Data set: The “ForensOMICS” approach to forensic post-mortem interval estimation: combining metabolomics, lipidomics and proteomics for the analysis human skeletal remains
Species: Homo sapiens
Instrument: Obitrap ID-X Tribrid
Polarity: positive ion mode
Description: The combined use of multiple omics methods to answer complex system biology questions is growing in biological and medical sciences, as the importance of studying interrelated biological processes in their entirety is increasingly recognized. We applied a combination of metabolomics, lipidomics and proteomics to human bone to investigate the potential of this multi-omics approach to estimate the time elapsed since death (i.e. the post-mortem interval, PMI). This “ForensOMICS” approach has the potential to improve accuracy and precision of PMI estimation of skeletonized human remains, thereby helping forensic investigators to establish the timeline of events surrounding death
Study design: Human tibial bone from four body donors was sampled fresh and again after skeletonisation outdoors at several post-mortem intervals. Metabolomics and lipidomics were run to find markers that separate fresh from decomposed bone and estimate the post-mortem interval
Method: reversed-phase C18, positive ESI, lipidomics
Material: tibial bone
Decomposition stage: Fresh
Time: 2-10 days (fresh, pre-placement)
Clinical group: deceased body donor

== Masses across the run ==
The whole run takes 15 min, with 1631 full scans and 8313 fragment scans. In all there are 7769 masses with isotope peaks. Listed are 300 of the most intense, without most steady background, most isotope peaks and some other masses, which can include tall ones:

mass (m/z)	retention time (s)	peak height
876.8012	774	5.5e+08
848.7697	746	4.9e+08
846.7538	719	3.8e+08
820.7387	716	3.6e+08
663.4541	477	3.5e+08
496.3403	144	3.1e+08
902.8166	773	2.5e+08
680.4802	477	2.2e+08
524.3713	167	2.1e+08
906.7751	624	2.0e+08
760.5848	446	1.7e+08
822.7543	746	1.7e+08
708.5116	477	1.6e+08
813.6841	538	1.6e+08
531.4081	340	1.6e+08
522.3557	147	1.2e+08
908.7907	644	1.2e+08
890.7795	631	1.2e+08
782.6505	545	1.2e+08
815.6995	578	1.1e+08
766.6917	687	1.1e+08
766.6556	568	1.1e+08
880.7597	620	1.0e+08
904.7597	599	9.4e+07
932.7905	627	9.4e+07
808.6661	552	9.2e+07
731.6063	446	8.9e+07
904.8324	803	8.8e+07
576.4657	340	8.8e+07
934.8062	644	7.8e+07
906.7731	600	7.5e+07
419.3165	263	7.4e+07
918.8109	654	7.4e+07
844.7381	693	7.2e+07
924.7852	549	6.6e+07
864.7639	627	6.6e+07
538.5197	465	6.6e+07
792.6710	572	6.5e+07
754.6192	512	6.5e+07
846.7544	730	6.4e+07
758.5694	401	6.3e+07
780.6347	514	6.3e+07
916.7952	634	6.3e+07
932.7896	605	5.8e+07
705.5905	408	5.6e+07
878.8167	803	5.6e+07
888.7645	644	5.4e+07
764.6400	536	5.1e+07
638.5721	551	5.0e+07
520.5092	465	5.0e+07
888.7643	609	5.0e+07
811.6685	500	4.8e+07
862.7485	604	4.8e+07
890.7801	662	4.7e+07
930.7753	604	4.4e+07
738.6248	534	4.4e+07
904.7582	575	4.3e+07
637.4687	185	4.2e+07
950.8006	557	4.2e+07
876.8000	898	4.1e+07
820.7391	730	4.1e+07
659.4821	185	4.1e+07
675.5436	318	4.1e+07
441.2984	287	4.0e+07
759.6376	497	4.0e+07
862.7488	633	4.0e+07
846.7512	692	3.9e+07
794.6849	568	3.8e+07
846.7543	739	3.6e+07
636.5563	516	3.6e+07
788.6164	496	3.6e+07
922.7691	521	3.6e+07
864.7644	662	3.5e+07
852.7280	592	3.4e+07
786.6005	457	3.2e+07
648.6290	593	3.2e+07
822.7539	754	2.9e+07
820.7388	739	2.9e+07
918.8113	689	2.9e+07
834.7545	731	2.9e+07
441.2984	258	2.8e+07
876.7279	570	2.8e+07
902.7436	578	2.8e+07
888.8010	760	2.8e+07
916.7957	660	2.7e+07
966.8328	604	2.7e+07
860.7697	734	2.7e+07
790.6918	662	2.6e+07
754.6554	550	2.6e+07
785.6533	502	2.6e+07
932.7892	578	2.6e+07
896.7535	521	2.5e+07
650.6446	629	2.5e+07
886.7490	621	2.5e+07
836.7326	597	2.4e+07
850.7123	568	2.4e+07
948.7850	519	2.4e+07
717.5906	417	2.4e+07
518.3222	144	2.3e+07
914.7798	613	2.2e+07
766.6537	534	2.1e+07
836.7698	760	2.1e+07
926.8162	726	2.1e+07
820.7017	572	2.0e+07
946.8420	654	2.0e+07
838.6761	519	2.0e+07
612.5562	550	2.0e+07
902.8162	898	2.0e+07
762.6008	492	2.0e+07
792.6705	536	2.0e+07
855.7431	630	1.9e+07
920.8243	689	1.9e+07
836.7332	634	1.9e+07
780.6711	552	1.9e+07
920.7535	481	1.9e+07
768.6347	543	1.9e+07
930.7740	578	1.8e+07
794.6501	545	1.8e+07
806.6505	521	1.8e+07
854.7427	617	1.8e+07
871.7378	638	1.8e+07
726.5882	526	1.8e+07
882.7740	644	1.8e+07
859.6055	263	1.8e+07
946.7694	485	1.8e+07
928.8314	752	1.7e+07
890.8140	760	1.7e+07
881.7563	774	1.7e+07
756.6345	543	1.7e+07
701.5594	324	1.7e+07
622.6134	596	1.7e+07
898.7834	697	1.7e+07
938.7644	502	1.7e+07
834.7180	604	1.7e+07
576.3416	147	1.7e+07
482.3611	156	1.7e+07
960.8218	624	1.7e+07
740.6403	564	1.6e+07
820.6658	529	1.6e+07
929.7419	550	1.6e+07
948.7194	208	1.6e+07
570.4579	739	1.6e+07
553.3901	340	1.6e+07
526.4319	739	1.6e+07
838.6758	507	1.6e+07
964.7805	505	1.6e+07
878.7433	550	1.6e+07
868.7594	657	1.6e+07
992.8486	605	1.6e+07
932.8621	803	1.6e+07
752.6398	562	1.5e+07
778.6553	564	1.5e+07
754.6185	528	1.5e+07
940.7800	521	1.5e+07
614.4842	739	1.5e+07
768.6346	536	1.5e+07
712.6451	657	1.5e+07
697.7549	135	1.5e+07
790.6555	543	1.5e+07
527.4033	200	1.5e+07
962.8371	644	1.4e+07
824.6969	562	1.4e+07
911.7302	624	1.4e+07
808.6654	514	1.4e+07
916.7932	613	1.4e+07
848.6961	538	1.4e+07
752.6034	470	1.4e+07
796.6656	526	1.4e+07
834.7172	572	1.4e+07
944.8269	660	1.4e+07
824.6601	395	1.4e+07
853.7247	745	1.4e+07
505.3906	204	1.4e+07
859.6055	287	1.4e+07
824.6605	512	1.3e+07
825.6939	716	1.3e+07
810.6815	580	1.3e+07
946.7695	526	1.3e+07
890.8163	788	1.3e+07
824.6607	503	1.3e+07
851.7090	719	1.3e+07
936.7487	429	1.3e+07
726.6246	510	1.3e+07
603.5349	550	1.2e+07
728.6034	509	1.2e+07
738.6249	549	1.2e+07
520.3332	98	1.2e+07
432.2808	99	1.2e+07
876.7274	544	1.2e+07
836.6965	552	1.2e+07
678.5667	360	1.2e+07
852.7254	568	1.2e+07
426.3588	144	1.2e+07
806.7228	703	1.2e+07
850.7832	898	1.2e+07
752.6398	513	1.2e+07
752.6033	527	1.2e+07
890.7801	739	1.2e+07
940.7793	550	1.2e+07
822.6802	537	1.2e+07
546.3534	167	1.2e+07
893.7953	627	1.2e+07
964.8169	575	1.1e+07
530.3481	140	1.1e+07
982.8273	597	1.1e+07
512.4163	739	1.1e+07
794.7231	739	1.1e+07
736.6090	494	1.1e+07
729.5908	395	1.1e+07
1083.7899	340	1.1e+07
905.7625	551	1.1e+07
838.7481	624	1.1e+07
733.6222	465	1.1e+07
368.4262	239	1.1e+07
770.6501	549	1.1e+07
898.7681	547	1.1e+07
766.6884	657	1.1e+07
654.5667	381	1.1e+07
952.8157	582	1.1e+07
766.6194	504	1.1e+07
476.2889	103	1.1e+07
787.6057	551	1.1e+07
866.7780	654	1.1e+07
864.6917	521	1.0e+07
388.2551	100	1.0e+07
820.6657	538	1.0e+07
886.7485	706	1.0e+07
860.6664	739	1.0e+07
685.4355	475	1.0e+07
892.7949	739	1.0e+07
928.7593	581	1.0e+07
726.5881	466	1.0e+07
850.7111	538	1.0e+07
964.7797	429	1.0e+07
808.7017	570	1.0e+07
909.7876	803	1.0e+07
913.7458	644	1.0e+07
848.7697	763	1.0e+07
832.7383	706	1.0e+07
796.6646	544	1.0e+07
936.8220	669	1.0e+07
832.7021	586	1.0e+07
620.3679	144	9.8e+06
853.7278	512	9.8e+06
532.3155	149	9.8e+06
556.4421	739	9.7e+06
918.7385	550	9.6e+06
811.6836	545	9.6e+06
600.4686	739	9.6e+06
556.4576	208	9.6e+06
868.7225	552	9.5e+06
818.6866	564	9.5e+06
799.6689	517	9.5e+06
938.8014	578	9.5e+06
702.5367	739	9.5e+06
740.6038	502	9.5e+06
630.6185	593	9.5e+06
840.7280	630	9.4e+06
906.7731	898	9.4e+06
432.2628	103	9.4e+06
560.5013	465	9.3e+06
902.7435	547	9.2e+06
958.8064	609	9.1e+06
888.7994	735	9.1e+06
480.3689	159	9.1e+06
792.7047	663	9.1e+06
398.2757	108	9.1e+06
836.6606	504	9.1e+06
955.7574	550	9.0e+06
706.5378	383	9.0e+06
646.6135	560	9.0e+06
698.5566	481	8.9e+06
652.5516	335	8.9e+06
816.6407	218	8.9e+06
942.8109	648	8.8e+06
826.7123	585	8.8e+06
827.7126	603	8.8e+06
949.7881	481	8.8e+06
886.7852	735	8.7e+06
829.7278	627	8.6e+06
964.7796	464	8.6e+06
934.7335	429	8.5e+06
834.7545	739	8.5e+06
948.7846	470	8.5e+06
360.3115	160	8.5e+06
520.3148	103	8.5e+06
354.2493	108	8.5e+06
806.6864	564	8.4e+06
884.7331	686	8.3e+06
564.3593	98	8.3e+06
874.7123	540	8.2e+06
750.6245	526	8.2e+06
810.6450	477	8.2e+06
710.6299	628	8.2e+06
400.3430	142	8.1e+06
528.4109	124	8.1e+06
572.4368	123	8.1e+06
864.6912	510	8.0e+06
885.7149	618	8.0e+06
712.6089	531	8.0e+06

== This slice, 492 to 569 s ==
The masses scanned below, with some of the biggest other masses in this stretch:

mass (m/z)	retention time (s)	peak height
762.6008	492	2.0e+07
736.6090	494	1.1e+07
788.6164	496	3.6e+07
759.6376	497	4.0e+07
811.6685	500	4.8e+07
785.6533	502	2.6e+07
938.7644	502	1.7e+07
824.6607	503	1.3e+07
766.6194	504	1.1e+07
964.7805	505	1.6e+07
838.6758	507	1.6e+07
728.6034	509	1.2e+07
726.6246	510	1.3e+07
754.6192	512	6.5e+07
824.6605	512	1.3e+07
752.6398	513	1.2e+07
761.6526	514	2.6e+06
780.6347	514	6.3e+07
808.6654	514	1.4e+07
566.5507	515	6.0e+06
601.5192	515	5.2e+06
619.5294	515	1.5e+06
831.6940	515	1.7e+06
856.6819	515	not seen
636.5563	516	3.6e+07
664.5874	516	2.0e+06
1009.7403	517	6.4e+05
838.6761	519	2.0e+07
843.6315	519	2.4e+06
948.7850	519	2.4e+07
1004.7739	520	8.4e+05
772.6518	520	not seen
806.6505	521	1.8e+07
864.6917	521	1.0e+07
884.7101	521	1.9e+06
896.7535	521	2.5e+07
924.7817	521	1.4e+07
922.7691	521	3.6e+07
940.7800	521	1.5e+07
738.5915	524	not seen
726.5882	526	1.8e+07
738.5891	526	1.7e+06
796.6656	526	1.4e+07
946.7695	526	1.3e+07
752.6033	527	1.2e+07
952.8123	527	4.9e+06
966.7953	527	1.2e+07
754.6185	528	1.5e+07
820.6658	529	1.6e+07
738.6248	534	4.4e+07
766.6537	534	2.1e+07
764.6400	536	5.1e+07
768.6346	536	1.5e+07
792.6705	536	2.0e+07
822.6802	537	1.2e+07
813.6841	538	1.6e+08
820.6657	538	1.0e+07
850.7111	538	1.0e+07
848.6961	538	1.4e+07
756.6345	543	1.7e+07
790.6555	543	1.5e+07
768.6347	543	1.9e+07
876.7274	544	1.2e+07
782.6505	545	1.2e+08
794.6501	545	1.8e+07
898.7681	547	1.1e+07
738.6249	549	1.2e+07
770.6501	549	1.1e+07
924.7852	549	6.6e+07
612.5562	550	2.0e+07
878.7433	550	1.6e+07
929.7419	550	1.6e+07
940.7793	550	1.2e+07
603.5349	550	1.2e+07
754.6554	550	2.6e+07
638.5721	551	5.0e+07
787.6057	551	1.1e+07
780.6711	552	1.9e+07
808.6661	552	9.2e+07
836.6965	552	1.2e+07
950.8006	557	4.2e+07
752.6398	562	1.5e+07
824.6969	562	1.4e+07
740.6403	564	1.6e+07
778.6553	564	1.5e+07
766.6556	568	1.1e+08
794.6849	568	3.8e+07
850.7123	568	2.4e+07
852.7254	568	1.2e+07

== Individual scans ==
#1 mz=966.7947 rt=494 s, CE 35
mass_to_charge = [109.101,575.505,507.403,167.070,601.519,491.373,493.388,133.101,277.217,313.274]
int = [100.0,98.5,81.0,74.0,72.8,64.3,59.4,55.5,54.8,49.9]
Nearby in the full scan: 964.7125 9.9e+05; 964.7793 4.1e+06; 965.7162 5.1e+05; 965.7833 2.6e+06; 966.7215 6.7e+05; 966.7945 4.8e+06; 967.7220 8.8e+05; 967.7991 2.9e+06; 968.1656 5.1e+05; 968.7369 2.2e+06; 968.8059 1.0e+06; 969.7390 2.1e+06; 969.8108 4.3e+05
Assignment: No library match. No confident formula. Fragments with one fitting formula: 109.101 C8H13+.

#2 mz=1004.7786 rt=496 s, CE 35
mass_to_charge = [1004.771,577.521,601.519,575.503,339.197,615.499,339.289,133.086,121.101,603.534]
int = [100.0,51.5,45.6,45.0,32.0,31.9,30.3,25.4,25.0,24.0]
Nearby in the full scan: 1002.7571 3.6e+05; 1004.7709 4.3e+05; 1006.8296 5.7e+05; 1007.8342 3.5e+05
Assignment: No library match. No confident formula. Fragments with one fitting formula: 121.101 C9H13+.

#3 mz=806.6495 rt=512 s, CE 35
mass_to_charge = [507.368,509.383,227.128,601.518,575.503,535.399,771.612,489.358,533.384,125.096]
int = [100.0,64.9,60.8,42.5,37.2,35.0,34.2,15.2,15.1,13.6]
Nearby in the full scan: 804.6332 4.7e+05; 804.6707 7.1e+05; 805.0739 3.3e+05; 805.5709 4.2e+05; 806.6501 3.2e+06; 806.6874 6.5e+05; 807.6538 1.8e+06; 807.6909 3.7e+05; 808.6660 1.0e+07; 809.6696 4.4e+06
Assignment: Tentative composition C48H88NO8+.
Peak assignments: 771.612 C48H83O7+; 601.518 C39H69O4+; 575.503 C37H67O4+; 535.399 C32H55O6+; 533.384 C32H53O6+; 509.383 C30H53O6+; 507.368 C30H51O6+; 489.358 C30H49O5+; 227.128 C12H19O4+; 125.096 C8H13O+

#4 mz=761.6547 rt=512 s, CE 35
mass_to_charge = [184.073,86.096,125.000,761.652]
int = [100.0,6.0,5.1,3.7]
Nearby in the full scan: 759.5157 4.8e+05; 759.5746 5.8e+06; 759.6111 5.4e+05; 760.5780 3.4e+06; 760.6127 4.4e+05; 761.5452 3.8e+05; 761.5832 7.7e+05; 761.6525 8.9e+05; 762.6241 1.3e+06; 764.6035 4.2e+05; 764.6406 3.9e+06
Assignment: C43H90N2O6P+; most likely C43H89N2O6P as [M+H]+. No structure assigned. Class: Sphingolipids.
Peak assignments: 761.652 C43H90N2O6P+ (precursor); 184.073 C5H15NO4P+; 125.000 C2H6O4P+; 86.096 C5H12N+

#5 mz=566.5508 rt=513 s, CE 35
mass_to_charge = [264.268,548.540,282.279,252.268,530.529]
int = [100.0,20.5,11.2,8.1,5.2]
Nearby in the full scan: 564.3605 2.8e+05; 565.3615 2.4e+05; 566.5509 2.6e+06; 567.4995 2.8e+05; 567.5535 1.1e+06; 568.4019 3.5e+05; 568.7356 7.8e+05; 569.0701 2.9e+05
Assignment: Cer 18:1;O2/18:0, C36H71NO3, [M+H]+; ceramide by its class-specific fragments. Double-bond positions are not determined.
Peak assignments: 548.540 C36H70NO2+; 530.529 C36H68NO+; 282.279 C18H36NO+; 264.268 C18H34N+; 252.268 C17H34N+

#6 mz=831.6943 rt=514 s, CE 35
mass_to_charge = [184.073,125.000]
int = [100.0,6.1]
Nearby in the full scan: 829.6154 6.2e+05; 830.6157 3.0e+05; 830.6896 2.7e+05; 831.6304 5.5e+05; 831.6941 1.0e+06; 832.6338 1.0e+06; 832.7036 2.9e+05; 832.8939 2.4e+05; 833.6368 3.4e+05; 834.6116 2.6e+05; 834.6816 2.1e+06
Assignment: C47H96N2O7P+; most likely C47H95N2O7P as [M+H]+. No structure assigned. A better scan would help confirm this.
Peak assignments: 184.073 C5H15NO4P+; 125.000 C2H6O4P+

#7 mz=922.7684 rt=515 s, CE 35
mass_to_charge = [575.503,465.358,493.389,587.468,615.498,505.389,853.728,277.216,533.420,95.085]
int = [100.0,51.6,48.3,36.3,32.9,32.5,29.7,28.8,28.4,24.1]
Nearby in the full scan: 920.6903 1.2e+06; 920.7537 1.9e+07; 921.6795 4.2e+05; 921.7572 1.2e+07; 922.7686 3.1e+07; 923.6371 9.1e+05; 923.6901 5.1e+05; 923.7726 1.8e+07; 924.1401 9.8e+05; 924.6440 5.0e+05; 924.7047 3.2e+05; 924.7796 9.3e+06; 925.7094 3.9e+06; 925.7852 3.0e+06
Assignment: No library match. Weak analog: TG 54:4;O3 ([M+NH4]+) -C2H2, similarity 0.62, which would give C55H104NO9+. No confident formula. Fragments with one fitting formula: 95.085 C7H11+.

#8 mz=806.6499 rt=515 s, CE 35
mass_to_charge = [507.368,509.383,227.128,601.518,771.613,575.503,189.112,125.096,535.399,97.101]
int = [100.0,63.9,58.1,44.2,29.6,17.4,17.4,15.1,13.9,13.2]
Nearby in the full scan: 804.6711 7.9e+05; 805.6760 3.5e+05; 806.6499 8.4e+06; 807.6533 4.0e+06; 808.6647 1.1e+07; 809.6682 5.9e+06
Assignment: Tentative composition C48H88NO8+.
Peak assignments: 771.613 C48H83O7+; 601.518 C39H69O4+; 575.503 C37H67O4+; 535.399 C32H55O6+; 509.383 C30H53O6+; 507.368 C30H51O6+; 227.128 C12H19O4+; 189.112 C9H17O4+; 125.096 C8H13O+; 97.101 C7H13+

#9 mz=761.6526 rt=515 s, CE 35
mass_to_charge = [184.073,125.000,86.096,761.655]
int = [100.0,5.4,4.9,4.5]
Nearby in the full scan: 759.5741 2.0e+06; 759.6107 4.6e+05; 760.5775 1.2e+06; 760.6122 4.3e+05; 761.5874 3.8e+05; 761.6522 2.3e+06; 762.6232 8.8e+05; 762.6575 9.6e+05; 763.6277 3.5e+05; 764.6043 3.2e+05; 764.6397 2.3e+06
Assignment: C43H90N2O6P+; most likely C43H89N2O6P as [M+H]+. No structure assigned. Class: Sphingolipids.
Peak assignments: 761.655 C43H90N2O6P+ (precursor); 184.073 C5H15NO4P+; 125.000 C2H6O4P+; 86.096 C5H12N+

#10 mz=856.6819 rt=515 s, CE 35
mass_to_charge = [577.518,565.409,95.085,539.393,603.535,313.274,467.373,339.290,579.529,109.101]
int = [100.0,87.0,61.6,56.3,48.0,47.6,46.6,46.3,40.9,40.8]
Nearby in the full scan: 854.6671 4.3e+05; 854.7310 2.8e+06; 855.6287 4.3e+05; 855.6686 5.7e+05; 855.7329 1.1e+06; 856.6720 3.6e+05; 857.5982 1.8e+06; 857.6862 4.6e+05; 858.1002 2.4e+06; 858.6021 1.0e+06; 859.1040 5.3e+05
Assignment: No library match. No confident formula. Fragments with one fitting formula: 109.101 C8H13+, 95.085 C7H11+.

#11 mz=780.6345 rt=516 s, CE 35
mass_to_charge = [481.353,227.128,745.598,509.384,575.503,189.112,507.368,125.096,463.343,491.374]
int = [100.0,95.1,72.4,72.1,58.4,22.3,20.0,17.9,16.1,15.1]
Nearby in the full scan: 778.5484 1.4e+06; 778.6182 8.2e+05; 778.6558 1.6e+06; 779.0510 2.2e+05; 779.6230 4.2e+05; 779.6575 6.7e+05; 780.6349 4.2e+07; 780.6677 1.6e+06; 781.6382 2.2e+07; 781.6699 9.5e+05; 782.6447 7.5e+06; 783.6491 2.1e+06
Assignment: Tentative composition C46H86NO8+.
Peak assignments: 745.598 C46H81O7+; 575.503 C37H67O4+; 509.384 C30H53O6+; 507.368 C30H51O6+; 491.374 C30H51O5+; 481.353 C28H49O6+; 463.343 C28H47O5+; 227.128 C12H19O4+; 189.112 C9H17O4+; 125.096 C8H13O+

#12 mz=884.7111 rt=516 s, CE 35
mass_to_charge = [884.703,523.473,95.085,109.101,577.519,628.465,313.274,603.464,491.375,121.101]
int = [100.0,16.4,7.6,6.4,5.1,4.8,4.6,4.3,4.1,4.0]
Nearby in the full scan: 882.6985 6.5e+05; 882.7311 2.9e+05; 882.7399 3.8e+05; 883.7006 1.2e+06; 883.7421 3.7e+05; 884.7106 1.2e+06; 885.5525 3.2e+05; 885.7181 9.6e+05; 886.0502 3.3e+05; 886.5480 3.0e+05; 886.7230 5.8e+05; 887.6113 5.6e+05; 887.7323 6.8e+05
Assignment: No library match. No confident formula. Fragments with one fitting formula: 121.101 C9H13+, 109.101 C8H13+, 95.085 C7H11+.

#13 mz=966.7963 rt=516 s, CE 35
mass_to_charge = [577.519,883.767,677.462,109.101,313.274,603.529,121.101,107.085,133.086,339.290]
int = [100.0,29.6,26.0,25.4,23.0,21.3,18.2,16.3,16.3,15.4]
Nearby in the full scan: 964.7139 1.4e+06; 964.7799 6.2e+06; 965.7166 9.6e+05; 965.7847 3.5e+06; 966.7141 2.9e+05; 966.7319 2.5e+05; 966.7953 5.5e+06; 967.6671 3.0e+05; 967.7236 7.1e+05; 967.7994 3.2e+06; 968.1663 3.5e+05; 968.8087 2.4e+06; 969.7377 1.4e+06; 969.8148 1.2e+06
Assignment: Tentative composition C57H108NO10+. This ion alone may not settle the call.
Peak assignments: 577.519 C37H69O4+; 339.290 C21H39O3+; 313.274 C19H37O3+; 121.101 C9H13+; 109.101 C8H13+; 107.085 C8H11+

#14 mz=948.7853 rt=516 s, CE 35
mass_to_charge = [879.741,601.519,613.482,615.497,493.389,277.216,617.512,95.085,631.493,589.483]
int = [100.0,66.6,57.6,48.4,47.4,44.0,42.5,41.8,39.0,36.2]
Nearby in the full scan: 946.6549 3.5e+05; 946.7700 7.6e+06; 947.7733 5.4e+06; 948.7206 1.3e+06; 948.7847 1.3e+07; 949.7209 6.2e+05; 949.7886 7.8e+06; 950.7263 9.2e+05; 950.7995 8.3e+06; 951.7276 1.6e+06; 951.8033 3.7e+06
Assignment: Tentative composition C57H106NO9+.
Peak assignments: 631.493 C39H67O6+; 617.512 C39H69O5+; 615.497 C39H67O5+; 601.519 C39H69O4+; 589.483 C37H65O5+; 493.389 C30H53O5+; 277.216 C18H29O2+; 95.085 C7H11+

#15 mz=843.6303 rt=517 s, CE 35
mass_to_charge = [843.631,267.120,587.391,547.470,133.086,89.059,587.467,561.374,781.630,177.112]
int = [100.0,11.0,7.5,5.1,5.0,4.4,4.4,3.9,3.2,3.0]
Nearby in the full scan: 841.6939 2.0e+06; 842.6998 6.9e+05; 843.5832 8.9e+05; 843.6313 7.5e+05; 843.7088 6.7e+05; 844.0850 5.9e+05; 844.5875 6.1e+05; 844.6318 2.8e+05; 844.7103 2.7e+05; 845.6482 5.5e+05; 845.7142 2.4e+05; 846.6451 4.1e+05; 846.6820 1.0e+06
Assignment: Tentative composition C49H88NaO9+. The spectrum may be mixed.
Peak assignments: 843.631 C49H88NaO9+ (precursor); 781.630 C48H86NaO6+; 587.467 C37H63O5+; 587.391 C33H56NaO7+; 561.374 C31H54NaO7+; 267.120 C12H20NaO5+

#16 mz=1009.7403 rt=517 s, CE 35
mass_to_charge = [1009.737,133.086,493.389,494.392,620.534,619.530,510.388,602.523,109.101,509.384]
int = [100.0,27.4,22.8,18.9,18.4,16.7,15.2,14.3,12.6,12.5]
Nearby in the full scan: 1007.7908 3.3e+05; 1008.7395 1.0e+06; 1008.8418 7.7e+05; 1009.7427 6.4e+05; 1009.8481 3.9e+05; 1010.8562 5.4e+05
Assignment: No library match. No confident formula. Fragments with one fitting formula: 109.101 C8H13+.

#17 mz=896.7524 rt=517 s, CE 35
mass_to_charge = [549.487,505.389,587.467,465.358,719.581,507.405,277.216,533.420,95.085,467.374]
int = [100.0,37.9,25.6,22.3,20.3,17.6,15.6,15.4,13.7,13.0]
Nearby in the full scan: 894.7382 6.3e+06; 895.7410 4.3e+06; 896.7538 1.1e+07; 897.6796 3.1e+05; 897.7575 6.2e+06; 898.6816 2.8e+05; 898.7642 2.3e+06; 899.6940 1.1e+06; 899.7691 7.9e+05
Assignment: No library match. No confident formula. Fragments with one fitting formula: 95.085 C7H11+.

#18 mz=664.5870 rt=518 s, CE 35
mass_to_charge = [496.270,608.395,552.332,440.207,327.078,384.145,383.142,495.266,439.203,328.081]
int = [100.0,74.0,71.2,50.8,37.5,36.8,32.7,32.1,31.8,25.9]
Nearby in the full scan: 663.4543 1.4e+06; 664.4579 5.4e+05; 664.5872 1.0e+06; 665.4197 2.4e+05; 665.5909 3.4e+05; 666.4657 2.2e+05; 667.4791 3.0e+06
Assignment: Ion formula C39H79NNaO5+; adduct and structure open. This ion alone may not settle the call. Much of the strong signal is not assigned to this ion.

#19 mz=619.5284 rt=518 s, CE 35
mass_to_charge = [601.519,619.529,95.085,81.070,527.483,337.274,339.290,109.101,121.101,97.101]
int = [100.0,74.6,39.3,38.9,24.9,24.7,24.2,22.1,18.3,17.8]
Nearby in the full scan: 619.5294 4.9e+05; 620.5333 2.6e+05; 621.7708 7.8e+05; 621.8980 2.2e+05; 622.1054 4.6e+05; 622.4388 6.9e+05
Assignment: Tentative composition C39H71O5+.
Peak assignments: 619.529 C39H71O5+ (precursor); 601.519 C39H69O4+; 527.483 C36H63O2+; 339.290 C21H39O3+; 337.274 C21H37O3+; 121.101 C9H13+; 109.101 C8H13+; 97.101 C7H13+; 95.085 C7H11+; 81.070 C6H9+

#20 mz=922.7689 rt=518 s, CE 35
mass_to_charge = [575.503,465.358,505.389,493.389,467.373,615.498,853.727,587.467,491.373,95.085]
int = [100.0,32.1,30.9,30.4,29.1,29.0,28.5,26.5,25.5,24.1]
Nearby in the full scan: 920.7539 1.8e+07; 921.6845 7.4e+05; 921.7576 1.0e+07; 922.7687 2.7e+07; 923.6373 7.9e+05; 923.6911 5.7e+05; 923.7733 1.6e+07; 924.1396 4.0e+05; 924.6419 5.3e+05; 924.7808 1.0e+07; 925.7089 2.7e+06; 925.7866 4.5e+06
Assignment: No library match. No confident formula. Fragments with one fitting formula: 95.085 C7H11+.

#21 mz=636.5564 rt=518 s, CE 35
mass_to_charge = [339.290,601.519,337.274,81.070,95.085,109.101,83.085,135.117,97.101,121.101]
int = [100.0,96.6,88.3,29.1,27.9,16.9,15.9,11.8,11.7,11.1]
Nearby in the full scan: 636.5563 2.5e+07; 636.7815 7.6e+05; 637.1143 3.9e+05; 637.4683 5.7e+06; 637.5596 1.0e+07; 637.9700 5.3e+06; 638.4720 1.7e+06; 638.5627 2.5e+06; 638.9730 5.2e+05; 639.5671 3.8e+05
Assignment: Lipid: DG 18:1_18:2 (C39H70O5, [M+NH4]+). Double-bond positions are not determined.
Peak assignments: 601.519 C39H69O4+; 339.290 C21H39O3+; 337.274 C21H37O3+; 135.117 C10H15+; 121.101 C9H13+; 109.101 C8H13+; 97.101 C7H13+; 95.085 C7H11+; 83.085 C6H11+; 81.070 C6H9+

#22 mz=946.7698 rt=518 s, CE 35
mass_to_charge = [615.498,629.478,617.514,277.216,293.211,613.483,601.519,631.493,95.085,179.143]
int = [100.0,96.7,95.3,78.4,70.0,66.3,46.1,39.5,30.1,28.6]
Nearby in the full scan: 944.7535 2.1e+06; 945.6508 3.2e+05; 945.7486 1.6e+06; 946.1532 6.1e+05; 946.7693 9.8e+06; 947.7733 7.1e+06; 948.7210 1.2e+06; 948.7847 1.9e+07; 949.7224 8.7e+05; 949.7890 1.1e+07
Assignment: Tentative composition C57H104NO9+.
Peak assignments: 631.493 C39H67O6+; 629.478 C39H65O6+; 617.514 C39H69O5+; 615.498 C39H67O5+; 613.483 C39H65O5+; 601.519 C39H69O4+; 293.211 C18H29O3+; 277.216 C18H29O2+; 179.143 C12H19O+; 95.085 C7H11+

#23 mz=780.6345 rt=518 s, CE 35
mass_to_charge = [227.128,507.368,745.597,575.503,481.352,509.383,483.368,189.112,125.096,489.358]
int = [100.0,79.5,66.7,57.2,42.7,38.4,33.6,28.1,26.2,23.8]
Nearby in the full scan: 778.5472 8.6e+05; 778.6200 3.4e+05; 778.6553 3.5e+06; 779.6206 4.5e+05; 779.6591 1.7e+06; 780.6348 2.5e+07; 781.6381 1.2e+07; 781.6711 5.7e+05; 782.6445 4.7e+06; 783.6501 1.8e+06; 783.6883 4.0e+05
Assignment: Tentative composition C46H86NO8+.
Peak assignments: 745.597 C46H81O7+; 575.503 C37H67O4+; 509.383 C30H53O6+; 507.368 C30H51O6+; 483.368 C28H51O6+; 481.352 C28H49O6+; 227.128 C12H19O4+; 189.112 C9H17O4+; 125.096 C8H13O+

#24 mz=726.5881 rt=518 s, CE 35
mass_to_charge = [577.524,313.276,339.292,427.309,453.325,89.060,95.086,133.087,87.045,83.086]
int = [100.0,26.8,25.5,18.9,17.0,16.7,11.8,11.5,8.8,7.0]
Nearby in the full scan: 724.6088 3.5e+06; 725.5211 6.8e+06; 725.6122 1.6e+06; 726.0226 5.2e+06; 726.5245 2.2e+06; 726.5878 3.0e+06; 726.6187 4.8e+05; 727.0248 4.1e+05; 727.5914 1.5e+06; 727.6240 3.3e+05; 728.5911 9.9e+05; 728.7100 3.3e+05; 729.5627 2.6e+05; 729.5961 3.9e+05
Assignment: Ion formula C42H80NO8+; adduct and structure open. The spectrum may be mixed.

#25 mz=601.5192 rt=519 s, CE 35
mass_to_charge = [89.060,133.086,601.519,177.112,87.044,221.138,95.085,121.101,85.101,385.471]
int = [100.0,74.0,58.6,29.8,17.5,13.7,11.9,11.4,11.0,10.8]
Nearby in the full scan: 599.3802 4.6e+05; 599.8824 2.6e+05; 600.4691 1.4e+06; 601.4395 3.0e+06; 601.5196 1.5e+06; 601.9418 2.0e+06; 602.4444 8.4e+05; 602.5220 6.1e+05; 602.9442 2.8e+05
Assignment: Appears at about the same time as scan 21, whose fragments include this mass, so it may be a piece formed before the scan. Going by this scan only: Tentative composition C39H69O4+. This ion alone may not settle the call. The spectrum may be mixed.
Peak assignments: 601.519 C39H69O4+ (precursor); 121.101 C9H13+; 95.085 C7H11+; 87.044 C4H7O2+; 85.101 C6H13+

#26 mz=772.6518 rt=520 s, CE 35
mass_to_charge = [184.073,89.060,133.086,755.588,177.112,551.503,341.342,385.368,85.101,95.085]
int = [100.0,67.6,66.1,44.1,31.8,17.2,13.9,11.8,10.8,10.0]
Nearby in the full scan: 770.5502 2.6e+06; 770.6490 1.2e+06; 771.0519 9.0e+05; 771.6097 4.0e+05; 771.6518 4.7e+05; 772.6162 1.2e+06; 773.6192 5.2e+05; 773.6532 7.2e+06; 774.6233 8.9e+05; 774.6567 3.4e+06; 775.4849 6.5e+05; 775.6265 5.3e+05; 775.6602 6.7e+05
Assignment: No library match. No confident formula. Fragments with one fitting formula: 95.085 C7H11+, 89.060 C4H9O2+, 85.101 C6H13+.

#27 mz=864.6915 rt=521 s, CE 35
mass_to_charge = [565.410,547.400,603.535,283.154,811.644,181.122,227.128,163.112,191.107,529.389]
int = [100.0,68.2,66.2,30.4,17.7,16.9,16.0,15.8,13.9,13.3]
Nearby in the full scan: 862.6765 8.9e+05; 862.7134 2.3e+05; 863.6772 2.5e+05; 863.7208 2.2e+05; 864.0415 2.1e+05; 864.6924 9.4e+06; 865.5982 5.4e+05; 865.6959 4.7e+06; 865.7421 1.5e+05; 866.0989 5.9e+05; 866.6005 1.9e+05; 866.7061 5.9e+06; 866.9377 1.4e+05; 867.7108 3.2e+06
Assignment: Tentative composition C51H94NO9+. This ion alone may not settle the call.
Peak assignments: 811.644 C51H87O7+; 603.535 C39H71O4+; 565.410 C33H57O7+; 547.400 C33H55O6+; 283.154 C15H23O5+; 227.128 C12H19O4+; 191.107 C12H15O2+; 181.122 C11H17O2+; 163.112 C11H15O+

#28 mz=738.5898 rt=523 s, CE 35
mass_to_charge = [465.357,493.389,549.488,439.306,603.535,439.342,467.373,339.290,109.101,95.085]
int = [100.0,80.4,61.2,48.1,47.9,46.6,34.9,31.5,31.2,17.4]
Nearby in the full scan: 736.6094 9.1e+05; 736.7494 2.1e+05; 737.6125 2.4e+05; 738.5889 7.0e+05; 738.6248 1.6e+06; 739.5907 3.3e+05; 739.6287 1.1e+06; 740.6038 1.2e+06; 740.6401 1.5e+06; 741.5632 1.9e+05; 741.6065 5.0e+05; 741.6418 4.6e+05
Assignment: Tentative composition C43H80NO8+.
Peak assignments: 603.535 C39H71O4+; 549.488 C35H65O4+; 493.389 C30H53O5+; 467.373 C28H51O5+; 465.357 C28H49O5+; 439.342 C26H47O5+; 439.306 C25H43O6+; 339.290 C21H39O3+; 109.101 C8H13+; 95.085 C7H11+

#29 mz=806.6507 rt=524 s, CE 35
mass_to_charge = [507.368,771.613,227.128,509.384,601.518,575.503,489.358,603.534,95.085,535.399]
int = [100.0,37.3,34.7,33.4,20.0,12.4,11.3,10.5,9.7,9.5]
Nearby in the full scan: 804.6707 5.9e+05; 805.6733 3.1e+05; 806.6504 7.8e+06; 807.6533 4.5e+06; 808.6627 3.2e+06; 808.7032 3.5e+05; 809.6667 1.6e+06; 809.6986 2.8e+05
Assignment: Tentative composition C48H88NO8+.
Peak assignments: 771.613 C48H83O7+; 603.534 C39H71O4+; 601.518 C39H69O4+; 575.503 C37H67O4+; 535.399 C32H55O6+; 509.384 C30H53O6+; 507.368 C30H51O6+; 489.358 C30H49O5+; 227.128 C12H19O4+; 95.085 C7H11+

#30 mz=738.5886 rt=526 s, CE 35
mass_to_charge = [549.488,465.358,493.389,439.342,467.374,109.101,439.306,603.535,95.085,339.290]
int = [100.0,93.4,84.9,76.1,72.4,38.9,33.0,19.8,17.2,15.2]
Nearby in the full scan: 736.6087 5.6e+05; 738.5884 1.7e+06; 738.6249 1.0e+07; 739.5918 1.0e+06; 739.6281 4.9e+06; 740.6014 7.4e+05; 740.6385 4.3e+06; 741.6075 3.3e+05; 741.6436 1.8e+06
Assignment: Tentative composition C43H80NO8+.
Peak assignments: 603.535 C39H71O4+; 549.488 C35H65O4+; 493.389 C30H53O5+; 467.374 C28H51O5+; 465.358 C28H49O5+; 439.342 C26H47O5+; 439.306 C25H43O6+; 339.290 C21H39O3+; 109.101 C8H13+; 95.085 C7H11+

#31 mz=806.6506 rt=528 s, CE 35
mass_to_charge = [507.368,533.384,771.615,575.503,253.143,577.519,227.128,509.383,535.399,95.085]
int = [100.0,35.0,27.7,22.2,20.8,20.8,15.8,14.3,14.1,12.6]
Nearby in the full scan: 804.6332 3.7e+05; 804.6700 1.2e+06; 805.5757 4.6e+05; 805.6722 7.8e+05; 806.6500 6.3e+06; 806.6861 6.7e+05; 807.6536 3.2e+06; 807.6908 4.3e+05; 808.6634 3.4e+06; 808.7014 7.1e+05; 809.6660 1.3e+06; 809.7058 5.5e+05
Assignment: Tentative composition C48H88NO8+.
Peak assignments: 771.615 C48H83O7+; 577.519 C37H69O4+; 575.503 C37H67O4+; 535.399 C32H55O6+; 533.384 C32H53O6+; 509.383 C30H53O6+; 507.368 C30H51O6+; 253.143 C14H21O4+; 227.128 C12H19O4+; 95.085 C7H11+

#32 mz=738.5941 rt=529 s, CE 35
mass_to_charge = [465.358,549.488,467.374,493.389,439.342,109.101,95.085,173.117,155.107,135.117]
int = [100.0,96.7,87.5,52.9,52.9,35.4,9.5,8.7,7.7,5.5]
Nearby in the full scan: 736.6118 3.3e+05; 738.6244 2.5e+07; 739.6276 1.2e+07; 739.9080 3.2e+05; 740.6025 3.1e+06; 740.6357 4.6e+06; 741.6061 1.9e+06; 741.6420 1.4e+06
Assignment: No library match. No confident formula. Fragments with one fitting formula: 173.117 C9H17O3+, 155.107 C9H15O2+, 135.117 C10H15+, 109.101 C8H13+, 95.085 C7H11+.

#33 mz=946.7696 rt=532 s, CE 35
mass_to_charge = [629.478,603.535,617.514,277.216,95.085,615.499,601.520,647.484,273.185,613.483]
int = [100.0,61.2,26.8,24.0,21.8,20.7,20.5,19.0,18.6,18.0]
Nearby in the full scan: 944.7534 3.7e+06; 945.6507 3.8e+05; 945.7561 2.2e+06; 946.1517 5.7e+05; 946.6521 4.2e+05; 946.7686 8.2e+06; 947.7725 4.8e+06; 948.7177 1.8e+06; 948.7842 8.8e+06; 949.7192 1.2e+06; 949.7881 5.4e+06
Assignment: Tentative composition C57H104NO9+.
Peak assignments: 629.478 C39H65O6+; 617.514 C39H69O5+; 615.499 C39H67O5+; 613.483 C39H65O5+; 603.535 C39H71O4+; 601.520 C39H69O4+; 277.216 C18H29O2+; 273.185 C18H25O2+; 95.085 C7H11+

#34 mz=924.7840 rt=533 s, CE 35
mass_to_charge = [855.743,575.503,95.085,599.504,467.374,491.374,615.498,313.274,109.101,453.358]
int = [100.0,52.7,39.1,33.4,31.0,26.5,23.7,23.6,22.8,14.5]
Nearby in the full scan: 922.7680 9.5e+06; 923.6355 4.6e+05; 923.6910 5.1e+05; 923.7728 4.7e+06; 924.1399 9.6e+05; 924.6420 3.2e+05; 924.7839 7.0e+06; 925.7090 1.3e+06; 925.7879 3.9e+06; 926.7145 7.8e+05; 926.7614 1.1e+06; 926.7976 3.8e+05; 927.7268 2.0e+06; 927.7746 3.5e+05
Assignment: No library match. No confident formula. Fragments with one fitting formula: 109.101 C8H13+, 95.085 C7H11+.

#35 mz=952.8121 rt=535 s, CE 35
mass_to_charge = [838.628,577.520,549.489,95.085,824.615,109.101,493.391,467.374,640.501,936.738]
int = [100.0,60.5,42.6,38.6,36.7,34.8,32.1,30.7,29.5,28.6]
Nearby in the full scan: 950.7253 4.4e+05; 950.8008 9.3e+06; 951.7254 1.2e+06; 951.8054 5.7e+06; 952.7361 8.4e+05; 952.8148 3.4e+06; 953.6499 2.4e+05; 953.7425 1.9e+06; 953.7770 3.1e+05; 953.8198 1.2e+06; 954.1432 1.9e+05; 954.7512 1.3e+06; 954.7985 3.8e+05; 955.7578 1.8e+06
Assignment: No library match. No confident formula. Fragments with one fitting formula: 109.101 C8H13+, 95.085 C7H11+.

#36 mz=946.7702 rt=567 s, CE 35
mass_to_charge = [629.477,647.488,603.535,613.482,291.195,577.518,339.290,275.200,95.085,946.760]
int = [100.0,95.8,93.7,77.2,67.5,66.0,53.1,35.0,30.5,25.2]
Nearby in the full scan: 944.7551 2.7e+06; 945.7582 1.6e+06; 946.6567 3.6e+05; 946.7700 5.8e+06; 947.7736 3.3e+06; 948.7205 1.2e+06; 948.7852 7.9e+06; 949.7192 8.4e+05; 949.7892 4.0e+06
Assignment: Tentative composition C57H104NO9+.
Peak assignments: 946.760 C57H104NO9+ (precursor); 647.488 C39H67O7+; 629.477 C39H65O6+; 613.482 C39H65O5+; 603.535 C39H71O4+; 577.518 C37H69O4+; 339.290 C21H39O3+; 291.195 C18H27O3+; 275.200 C18H27O2+; 95.085 C7H11+

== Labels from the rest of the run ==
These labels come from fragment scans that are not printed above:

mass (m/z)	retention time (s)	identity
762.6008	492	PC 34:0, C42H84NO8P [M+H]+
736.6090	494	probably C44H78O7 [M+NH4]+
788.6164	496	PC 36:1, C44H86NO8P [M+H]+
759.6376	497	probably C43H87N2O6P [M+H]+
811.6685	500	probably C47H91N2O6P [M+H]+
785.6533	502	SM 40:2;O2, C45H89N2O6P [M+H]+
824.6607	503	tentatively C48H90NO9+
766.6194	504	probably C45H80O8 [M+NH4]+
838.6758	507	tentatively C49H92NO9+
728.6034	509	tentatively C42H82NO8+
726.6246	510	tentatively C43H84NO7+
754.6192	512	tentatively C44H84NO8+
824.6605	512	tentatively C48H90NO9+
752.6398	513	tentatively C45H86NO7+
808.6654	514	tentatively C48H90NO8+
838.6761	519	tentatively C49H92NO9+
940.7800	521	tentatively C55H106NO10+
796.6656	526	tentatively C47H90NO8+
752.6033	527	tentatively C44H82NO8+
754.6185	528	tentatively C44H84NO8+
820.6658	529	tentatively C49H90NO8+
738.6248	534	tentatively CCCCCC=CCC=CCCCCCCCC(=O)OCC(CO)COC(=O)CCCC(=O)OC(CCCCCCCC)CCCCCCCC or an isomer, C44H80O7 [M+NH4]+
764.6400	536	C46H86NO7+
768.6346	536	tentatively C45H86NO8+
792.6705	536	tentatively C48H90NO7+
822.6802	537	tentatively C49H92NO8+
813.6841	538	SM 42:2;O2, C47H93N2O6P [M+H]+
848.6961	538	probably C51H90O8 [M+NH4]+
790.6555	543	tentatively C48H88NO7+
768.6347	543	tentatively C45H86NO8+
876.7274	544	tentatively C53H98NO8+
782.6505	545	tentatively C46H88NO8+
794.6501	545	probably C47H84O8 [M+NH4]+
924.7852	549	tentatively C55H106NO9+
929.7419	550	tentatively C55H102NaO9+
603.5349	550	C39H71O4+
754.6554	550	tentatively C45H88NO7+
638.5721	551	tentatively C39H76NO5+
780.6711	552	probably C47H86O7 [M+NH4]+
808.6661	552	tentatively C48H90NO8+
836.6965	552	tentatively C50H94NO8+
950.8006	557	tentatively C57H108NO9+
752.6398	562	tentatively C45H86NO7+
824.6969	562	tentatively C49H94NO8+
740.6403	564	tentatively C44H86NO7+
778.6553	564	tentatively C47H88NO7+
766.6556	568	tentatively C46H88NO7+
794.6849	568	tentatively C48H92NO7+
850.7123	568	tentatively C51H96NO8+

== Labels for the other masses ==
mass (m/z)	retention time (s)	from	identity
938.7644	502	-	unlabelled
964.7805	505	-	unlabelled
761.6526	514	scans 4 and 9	probably C43H89N2O6P [M+H]+
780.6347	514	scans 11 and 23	tentatively C46H86NO8+
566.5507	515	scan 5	Cer 18:1;O2/18:0, C36H71NO3 [M+H]+
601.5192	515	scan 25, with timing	C39H69O4+, probably an in-source fragment of the molecule that gives 636.5563 (DG 18:1_18:2)
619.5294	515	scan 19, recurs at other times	tentatively C39H71O5+ (perhaps background, or a peak's tail)
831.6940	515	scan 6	probably C47H95N2O7P [M+H]+
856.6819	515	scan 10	unlabelled
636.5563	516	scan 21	DG 18:1_18:2, C39H70O5 [M+NH4]+
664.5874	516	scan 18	probably C39H79NNaO5+ (the spectrum may be mixed)
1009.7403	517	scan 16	unlabelled
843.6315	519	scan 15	tentatively C49H88NaO9+ (the spectrum may be mixed)
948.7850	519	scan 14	tentatively C57H106NO9+
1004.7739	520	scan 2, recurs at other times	unlabelled (perhaps background, or a peak's tail)
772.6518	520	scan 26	unlabelled
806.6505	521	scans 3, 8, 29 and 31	tentatively C48H88NO8+
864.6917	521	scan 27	tentatively C51H94NO9+
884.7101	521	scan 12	unlabelled
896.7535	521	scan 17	unlabelled
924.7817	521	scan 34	unlabelled
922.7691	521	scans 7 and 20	unlabelled
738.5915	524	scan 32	unlabelled
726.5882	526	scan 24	probably C42H80NO8+ (the spectrum may be mixed)
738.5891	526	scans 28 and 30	tentatively C43H80NO8+
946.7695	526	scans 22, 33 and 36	tentatively C57H104NO9+
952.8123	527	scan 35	unlabelled
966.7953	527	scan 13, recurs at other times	tentatively C57H108NO10+ (perhaps background, or a peak's tail)
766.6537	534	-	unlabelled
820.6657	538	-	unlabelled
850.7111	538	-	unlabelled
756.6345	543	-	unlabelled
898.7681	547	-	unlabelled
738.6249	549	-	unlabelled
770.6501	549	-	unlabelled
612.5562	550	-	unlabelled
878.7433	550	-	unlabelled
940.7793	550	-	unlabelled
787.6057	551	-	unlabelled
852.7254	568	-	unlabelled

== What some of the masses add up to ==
- At 516 s, 2 masses probably come from one molecule, DG 18:1_18:2 (C39H70O5): 636.5563 [M+NH4]+ and 601.5192 fragment.